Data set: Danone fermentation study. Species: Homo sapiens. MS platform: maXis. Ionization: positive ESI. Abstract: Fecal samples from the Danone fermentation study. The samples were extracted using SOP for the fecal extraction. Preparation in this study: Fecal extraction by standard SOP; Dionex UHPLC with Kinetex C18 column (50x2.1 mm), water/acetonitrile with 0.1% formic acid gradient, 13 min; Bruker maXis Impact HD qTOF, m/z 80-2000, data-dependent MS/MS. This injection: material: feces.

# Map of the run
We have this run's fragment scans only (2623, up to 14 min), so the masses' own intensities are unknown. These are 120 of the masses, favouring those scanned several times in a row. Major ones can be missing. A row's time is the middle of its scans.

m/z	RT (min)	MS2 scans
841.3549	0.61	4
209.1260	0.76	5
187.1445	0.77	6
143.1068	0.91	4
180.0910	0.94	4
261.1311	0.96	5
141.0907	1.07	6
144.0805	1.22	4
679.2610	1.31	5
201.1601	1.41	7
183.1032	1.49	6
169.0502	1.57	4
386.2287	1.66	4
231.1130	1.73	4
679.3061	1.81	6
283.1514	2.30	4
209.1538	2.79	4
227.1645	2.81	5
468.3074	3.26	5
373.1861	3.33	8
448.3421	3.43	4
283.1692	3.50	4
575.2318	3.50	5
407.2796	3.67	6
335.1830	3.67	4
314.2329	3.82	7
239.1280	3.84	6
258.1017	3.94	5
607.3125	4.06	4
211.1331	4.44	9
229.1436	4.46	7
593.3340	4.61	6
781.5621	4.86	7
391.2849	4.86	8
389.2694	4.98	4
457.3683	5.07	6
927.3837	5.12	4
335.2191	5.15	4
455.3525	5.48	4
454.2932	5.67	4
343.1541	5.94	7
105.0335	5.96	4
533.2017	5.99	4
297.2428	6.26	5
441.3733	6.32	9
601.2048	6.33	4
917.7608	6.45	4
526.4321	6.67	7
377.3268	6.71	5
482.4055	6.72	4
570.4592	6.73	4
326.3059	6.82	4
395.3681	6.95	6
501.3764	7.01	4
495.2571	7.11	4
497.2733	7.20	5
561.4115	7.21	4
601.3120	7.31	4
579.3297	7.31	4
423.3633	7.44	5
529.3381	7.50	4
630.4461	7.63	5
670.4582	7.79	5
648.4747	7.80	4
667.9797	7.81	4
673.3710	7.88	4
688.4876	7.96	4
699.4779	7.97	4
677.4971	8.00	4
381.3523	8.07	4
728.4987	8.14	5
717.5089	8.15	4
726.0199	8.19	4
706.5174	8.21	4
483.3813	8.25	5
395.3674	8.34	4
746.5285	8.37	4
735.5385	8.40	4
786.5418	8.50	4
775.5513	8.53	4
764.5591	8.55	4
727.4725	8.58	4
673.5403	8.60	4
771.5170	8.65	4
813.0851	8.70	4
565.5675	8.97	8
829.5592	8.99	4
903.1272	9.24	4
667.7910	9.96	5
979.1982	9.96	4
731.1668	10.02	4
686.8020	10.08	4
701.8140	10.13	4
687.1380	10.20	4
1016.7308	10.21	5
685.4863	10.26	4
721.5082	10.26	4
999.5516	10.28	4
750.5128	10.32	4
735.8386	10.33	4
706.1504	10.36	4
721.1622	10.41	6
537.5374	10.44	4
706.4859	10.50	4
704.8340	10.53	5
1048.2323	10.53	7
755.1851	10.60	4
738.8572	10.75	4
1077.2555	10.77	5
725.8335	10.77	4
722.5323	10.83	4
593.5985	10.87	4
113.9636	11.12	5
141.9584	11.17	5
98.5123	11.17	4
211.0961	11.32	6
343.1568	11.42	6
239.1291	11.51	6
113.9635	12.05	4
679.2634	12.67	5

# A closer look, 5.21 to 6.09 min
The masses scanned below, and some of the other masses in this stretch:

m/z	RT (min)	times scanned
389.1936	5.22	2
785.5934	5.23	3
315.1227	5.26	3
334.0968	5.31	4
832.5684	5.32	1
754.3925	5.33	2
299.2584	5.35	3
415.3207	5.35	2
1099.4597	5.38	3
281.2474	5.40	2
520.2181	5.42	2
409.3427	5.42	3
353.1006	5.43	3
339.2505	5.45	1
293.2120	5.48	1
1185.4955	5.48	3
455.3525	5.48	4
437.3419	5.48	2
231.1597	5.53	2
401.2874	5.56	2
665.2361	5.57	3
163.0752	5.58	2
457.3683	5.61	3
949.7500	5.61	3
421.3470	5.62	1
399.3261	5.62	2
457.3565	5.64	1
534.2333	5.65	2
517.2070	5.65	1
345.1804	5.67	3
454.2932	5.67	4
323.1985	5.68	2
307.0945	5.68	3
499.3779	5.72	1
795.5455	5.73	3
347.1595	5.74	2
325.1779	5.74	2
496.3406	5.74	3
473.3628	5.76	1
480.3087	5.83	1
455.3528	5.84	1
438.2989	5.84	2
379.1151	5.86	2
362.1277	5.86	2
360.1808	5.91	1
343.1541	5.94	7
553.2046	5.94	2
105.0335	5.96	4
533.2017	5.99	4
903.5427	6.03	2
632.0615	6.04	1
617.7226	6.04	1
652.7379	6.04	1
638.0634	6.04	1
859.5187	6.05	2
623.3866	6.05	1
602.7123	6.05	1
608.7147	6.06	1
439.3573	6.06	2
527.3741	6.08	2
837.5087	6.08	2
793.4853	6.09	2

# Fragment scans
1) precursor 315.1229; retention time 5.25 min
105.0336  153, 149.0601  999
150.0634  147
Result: [M+H]+ of C18H18O5; best candidate, uncertain: Diethylene glycol dibenzoate, O=C(OCCOCCOC(=O)c1ccccc1)c1ccccc1. (p = 0.62).
Possible structures for C18H18O5 [M+H]+ (probability): Diethylene glycol dibenzoate, O=C(OCCOCCOC(=O)c1ccccc1)c1ccccc1 (0.62); other (0.38)
Assigned peaks: m/z 105.0336 C7H5O+; m/z 149.0601 C9H9O2+

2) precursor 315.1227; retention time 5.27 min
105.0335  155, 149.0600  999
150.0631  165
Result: [M+H]+ of C18H18O5; best candidate, uncertain: Diethylene glycol dibenzoate, O=C(OCCOCCOC(=O)c1ccccc1)c1ccccc1. (p = 0.62).
Possible structures for C18H18O5 [M+H]+ (probability): Diethylene glycol dibenzoate, O=C(OCCOCCOC(=O)c1ccccc1)c1ccccc1 (0.62); other (0.38)
Assigned peaks: m/z 105.0335 C7H5O+; m/z 149.0600 C9H9O2+

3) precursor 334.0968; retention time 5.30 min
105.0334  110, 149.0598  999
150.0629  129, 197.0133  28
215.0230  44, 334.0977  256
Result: Unassigned.

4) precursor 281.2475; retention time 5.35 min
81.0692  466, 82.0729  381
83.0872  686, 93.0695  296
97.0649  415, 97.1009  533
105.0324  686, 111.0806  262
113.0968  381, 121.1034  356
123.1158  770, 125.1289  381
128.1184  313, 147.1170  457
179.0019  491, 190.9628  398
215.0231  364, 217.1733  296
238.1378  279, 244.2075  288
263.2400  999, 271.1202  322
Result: Best ion formula, uncertain: C18H33O2+. Some main peaks are unassigned, so the spectrum may be mixed.

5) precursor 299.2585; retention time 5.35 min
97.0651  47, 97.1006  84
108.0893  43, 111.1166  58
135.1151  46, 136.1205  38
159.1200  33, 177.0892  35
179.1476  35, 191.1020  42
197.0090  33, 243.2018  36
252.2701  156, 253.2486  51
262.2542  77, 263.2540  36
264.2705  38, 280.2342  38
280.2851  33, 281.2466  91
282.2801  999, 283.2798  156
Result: C18H35O3+; most likely C18H34O3 as [M+H]+. No structure assigned. Some main peaks are unassigned, so the spectrum may be mixed.

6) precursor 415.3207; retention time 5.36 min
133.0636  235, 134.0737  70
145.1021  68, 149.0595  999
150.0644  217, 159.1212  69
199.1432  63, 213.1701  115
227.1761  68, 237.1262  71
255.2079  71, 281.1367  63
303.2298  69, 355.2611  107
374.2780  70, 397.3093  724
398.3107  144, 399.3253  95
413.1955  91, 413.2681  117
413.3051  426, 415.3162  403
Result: C27H43O3+; most likely C27H42O3 as [M+H]+. No structure assigned. (p = 0.79).
Assigned peaks: m/z 145.1021 C11H13+; m/z 149.0595 C9H9O2+; m/z 397.3093 C27H41O2+; m/z 415.3162 C27H43O3+ (precursor)

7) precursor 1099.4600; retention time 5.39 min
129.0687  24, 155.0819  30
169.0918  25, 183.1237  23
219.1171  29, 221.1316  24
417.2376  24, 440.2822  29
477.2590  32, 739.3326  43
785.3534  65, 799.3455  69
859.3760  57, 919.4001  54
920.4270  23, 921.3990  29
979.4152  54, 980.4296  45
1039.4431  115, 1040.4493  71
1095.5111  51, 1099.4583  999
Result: By mass alone: 155.0819 C7H11N2O2+.

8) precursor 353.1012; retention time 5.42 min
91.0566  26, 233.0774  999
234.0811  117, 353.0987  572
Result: Best ion formula, uncertain: C18H18NaO6+. A better scan would help confirm this.

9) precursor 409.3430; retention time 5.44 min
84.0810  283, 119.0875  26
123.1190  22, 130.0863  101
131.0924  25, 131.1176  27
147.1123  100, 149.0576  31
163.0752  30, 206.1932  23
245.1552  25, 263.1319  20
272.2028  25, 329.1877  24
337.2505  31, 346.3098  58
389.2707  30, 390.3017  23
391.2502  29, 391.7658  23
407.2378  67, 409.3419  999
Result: Probably FA 18:2 amide of lysine, C24H44N2O3, as [M+H]+. (p = 0.74).
Assigned peaks: m/z 84.0810 C5H10N+; m/z 130.0863 C6H12NO2+; m/z 131.1176 C6H15N2O+; m/z 147.1123 C6H15N2O2+; m/z 163.0752 C10H11O2+; m/z 346.3098 C23H40NO+; m/z 409.3419 C24H45N2O3+ (precursor)

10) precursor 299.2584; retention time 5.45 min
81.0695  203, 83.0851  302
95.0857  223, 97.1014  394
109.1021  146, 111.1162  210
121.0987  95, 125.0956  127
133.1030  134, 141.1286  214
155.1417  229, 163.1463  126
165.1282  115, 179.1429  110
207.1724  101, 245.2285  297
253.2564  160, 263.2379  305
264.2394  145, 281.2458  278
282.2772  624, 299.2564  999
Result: Neutral losses: 2 H2O to 263.2379. By mass alone: 111.1162 C8H15+, 97.1014 C7H13+, 95.0857 C7H11+, 83.0851 C6H11+, 81.0695 C6H9+.

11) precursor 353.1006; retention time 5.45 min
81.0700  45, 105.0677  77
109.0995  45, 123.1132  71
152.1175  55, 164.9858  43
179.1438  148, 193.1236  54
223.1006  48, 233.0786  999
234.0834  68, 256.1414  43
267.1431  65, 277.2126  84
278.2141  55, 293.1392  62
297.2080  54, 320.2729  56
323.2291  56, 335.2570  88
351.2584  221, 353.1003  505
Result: Best ion formula, uncertain: C18H18NaO6+. (p = 0.55).
Assigned peaks: m/z 81.0700 C6H9+; m/z 233.0786 C11H14NaO4+; m/z 353.1003 C18H18NaO6+ (precursor)

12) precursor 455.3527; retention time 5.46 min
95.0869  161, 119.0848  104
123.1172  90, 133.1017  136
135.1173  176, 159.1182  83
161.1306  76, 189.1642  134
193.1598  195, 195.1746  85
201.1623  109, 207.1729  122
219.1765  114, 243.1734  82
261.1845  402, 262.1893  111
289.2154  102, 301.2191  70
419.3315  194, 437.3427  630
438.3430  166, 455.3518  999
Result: C30H47O3+; most likely C30H46O3 as [M+H]+. No structure assigned. (p = 0.75).
Assigned peaks: m/z 119.0848 C9H11+; m/z 123.1172 C9H15+; m/z 133.1017 C10H13+; m/z 135.1173 C10H15+; m/z 189.1642 C14H21+; m/z 193.1598 C13H21O+; m/z 195.1746 C13H23O+; m/z 261.1845 C17H25O2+; m/z 289.2154 C19H29O2+; m/z 419.3315 C30H43O+; m/z 437.3427 C30H45O2+; m/z 455.3518 C30H47O3+ (precursor)

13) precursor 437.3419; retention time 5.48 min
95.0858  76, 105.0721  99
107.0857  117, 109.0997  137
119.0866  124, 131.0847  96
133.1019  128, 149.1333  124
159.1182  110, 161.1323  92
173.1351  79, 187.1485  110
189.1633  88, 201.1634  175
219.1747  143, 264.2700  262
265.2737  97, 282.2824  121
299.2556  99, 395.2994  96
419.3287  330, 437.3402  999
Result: Elutes with scan 12, and the two masses fit one molecule, C30H46O3, as [M+H]+ there and [M+H-H2O]+ here. So this ion is probably C30H45O2+.

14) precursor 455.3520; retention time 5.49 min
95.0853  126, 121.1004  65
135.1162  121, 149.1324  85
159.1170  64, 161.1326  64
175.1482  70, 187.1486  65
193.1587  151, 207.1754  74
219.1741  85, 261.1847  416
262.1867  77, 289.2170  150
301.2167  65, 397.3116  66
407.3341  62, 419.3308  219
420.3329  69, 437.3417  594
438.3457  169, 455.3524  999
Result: Ion formula C30H47O3+; adduct and structure open. (p = 1.00).
Assigned peaks: m/z 95.0853 C7H11+; m/z 121.1004 C9H13+; m/z 135.1162 C10H15+; m/z 149.1324 C11H17+; m/z 159.1170 C12H15+; m/z 161.1326 C12H17+; m/z 175.1482 C13H19+; m/z 187.1486 C14H19+; m/z 193.1587 C13H21O+; m/z 207.1754 C14H23O+; m/z 219.1741 C15H23O+; m/z 261.1847 C17H25O2+; m/z 289.2170 C19H29O2+; m/z 301.2167 C20H29O2+; m/z 397.3116 C27H41O2+; m/z 419.3308 C30H43O+; m/z 437.3417 C30H45O2+; m/z 455.3524 C30H47O3+ (precursor)

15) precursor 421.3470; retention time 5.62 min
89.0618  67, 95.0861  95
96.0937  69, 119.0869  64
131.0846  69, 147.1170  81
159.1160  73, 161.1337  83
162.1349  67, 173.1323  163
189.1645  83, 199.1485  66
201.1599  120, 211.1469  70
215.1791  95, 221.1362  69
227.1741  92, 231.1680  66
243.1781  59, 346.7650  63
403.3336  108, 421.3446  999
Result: Best ion formula, uncertain: C30H45O+. May be an in-source fragment.

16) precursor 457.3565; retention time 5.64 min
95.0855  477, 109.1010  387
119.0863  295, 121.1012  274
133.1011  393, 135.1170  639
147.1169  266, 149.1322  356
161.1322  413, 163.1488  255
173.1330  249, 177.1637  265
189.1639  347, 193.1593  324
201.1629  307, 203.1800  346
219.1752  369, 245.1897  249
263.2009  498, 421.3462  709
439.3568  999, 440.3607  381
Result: By mass alone: 173.1330 C13H17+, 163.1488 C12H19+, 161.1322 C12H17+, 149.1322 C11H17+, 147.1169 C11H15+, 135.1170 C10H15+, 133.1011 C10H13+, 121.1012 C9H13+, 119.0863 C9H11+, 109.1010 C8H13+, 95.0855 C7H11+.

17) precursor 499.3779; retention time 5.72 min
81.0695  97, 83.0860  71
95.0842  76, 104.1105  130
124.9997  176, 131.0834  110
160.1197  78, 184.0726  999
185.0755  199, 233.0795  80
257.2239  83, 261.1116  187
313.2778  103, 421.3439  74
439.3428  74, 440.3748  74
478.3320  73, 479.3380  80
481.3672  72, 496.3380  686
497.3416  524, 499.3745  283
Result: By mass alone: 83.0860 C6H11+, 81.0695 C6H9+.

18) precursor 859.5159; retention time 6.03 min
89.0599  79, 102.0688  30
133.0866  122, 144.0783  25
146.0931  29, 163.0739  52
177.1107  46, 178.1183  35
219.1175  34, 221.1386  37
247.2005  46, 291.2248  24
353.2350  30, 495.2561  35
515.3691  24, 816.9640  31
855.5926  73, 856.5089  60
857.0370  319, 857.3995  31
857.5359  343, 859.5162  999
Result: By mass alone: 133.0866 C6H13O3+, 89.0599 C4H9O2+.

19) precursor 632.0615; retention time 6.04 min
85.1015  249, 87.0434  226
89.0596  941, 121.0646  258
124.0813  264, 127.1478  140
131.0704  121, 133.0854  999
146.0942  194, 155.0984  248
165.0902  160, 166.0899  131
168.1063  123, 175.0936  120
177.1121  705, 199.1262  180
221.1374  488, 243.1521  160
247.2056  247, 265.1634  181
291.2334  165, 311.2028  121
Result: By mass alone: 131.0704 C6H11O3+, 127.1478 C9H19+, 89.0596 C4H9O2+, 85.1015 C6H13+.

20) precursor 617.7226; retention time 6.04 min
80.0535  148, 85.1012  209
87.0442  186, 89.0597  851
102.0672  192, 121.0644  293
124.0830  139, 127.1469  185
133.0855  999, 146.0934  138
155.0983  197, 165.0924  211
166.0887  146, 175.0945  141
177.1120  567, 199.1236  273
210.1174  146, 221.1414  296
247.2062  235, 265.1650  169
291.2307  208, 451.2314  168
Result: By mass alone: 89.0597 C4H9O2+, 87.0442 C4H7O2+, 85.1012 C6H13+.

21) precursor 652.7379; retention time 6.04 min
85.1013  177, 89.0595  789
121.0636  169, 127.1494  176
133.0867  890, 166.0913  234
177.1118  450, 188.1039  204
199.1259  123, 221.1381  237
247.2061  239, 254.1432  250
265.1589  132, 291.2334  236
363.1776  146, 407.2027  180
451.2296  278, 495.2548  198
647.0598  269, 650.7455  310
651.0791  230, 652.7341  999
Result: By mass alone: 133.0867 C6H13O3+, 89.0595 C4H9O2+, 85.1013 C6H13+.

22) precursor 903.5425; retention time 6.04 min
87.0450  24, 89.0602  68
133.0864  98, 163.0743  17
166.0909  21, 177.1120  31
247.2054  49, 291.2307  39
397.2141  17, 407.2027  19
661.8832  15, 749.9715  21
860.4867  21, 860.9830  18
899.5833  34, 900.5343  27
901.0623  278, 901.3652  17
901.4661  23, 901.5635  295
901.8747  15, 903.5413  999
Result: By mass alone: 133.0864 C6H13O3+, 89.0602 C4H9O2+.

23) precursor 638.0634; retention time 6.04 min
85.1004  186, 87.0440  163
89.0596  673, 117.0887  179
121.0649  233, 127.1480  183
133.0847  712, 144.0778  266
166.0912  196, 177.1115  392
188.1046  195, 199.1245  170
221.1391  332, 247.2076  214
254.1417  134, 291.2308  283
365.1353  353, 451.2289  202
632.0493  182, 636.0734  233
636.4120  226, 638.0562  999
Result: By mass alone: 127.1480 C9H19+, 121.0649 C8H9O+, 89.0596 C4H9O2+, 87.0440 C4H7O2+.

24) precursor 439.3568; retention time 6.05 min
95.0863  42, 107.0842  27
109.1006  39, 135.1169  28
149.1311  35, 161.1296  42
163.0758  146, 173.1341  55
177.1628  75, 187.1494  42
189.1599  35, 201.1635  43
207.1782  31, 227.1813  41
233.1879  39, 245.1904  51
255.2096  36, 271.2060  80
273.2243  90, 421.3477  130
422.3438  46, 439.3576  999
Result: Ion formula C30H47O2+; adduct and structure open.

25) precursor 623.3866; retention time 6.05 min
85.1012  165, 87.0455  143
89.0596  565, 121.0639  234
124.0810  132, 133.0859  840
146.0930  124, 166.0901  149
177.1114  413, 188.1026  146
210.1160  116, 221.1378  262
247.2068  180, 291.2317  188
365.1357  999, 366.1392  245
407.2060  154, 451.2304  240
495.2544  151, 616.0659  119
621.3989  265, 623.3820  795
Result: By mass alone: 133.0859 C6H13O3+, 89.0596 C4H9O2+, 85.1012 C6H13+.

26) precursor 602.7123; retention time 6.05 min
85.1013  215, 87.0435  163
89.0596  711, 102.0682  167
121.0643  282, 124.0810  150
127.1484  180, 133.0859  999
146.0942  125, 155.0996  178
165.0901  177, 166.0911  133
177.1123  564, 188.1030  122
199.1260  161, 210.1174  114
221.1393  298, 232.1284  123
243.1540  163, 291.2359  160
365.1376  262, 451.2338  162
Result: By mass alone: 133.0859 C6H13O3+, 127.1484 C9H19+, 89.0596 C4H9O2+, 87.0435 C4H7O2+, 85.1013 C6H13+.

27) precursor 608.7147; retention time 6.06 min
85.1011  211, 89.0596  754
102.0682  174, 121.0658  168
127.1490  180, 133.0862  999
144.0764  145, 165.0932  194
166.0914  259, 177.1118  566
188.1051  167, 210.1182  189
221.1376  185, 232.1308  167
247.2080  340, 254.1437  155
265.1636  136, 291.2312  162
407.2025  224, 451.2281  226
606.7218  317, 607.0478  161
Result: By mass alone: 144.0764 C5H10N3O2+, 133.0862 C6H13O3+, 89.0596 C4H9O2+, 85.1011 C6H13+.

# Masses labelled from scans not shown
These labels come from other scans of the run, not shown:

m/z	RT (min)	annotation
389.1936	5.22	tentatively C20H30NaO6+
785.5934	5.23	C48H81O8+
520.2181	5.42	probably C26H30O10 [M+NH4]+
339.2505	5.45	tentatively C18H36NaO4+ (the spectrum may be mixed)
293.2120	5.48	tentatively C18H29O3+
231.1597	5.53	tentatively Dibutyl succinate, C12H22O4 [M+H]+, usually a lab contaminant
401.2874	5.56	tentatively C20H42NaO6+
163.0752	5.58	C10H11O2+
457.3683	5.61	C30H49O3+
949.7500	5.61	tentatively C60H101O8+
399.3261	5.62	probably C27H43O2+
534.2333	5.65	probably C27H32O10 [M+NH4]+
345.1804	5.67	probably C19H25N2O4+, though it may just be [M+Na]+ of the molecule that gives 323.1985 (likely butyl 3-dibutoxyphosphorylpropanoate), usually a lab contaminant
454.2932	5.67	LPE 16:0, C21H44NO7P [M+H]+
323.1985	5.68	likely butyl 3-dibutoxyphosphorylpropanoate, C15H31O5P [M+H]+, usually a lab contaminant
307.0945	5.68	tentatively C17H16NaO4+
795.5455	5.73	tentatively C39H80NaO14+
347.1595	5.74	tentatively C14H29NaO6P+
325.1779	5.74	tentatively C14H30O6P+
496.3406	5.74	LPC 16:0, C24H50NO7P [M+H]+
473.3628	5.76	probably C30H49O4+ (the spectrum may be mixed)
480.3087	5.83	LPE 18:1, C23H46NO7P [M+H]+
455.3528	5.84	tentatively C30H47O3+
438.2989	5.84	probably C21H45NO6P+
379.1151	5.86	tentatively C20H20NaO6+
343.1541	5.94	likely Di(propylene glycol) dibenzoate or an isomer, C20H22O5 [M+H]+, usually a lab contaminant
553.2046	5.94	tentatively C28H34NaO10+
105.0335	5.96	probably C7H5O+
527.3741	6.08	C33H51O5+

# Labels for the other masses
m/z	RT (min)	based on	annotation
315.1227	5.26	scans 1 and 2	tentatively Diethylene glycol dibenzoate, C18H18O5 [M+H]+, usually a lab contaminant
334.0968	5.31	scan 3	unlabelled
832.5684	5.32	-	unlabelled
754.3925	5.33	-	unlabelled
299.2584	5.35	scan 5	probably C18H34O3 [M+H]+ (the spectrum may be mixed)
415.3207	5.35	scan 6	probably C27H42O3 [M+H]+
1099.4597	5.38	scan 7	unlabelled
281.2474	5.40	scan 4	tentatively C18H33O2+ (the spectrum may be mixed)
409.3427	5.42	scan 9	likely FA 18:2 amide of lysine, C24H44N2O3 [M+H]+
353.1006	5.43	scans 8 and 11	tentatively C18H18NaO6+
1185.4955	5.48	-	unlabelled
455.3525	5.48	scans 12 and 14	probably C30H46O3 [M+H]+
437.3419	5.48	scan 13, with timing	probably [M+H-H2O]+ of the molecule that gives 455.3525 (C30H46O3)
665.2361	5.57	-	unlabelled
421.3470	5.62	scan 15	tentatively C30H45O+
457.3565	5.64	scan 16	unlabelled
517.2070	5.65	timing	probably [M+H]+ of the molecule that gives 534.2333 (C27H32O10)
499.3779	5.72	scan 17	unlabelled
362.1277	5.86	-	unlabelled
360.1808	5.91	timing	probably [M+NH4]+ of the molecule that gives 343.1541 (likely Di(propylene glycol) dibenzoate or an isomer), usually a lab contaminant
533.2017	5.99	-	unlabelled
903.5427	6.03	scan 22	unlabelled
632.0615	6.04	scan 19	unlabelled
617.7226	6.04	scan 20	unlabelled
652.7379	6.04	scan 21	unlabelled
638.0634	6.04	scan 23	unlabelled
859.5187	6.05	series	probably an ethoxylated polymer, one of a series with steps of C2H4O
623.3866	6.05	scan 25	unlabelled
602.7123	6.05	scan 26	unlabelled
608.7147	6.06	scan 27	unlabelled
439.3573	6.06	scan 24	probably C30H47O2+
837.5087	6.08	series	probably an ethoxylated polymer, one of a series with steps of C2H4O
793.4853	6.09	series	probably an ethoxylated polymer, one of a series with steps of C2H4O

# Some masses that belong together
- At 5.48 min, 2 masses probably come from one molecule, C30H46O3: 455.3525 [M+H]+ and 437.3419 [M+H-H2O]+.
- At 5.65 min, 2 masses probably come from one molecule, C27H32O10: 534.2333 [M+NH4]+ and 517.2070 [M+H]+.
- At 5.94 min, 2 masses probably come from one molecule, likely Di(propylene glycol) dibenzoate or an isomer (C20H22O5), usually a lab contaminant: 343.1541 [M+H]+ and 360.1808 [M+NH4]+.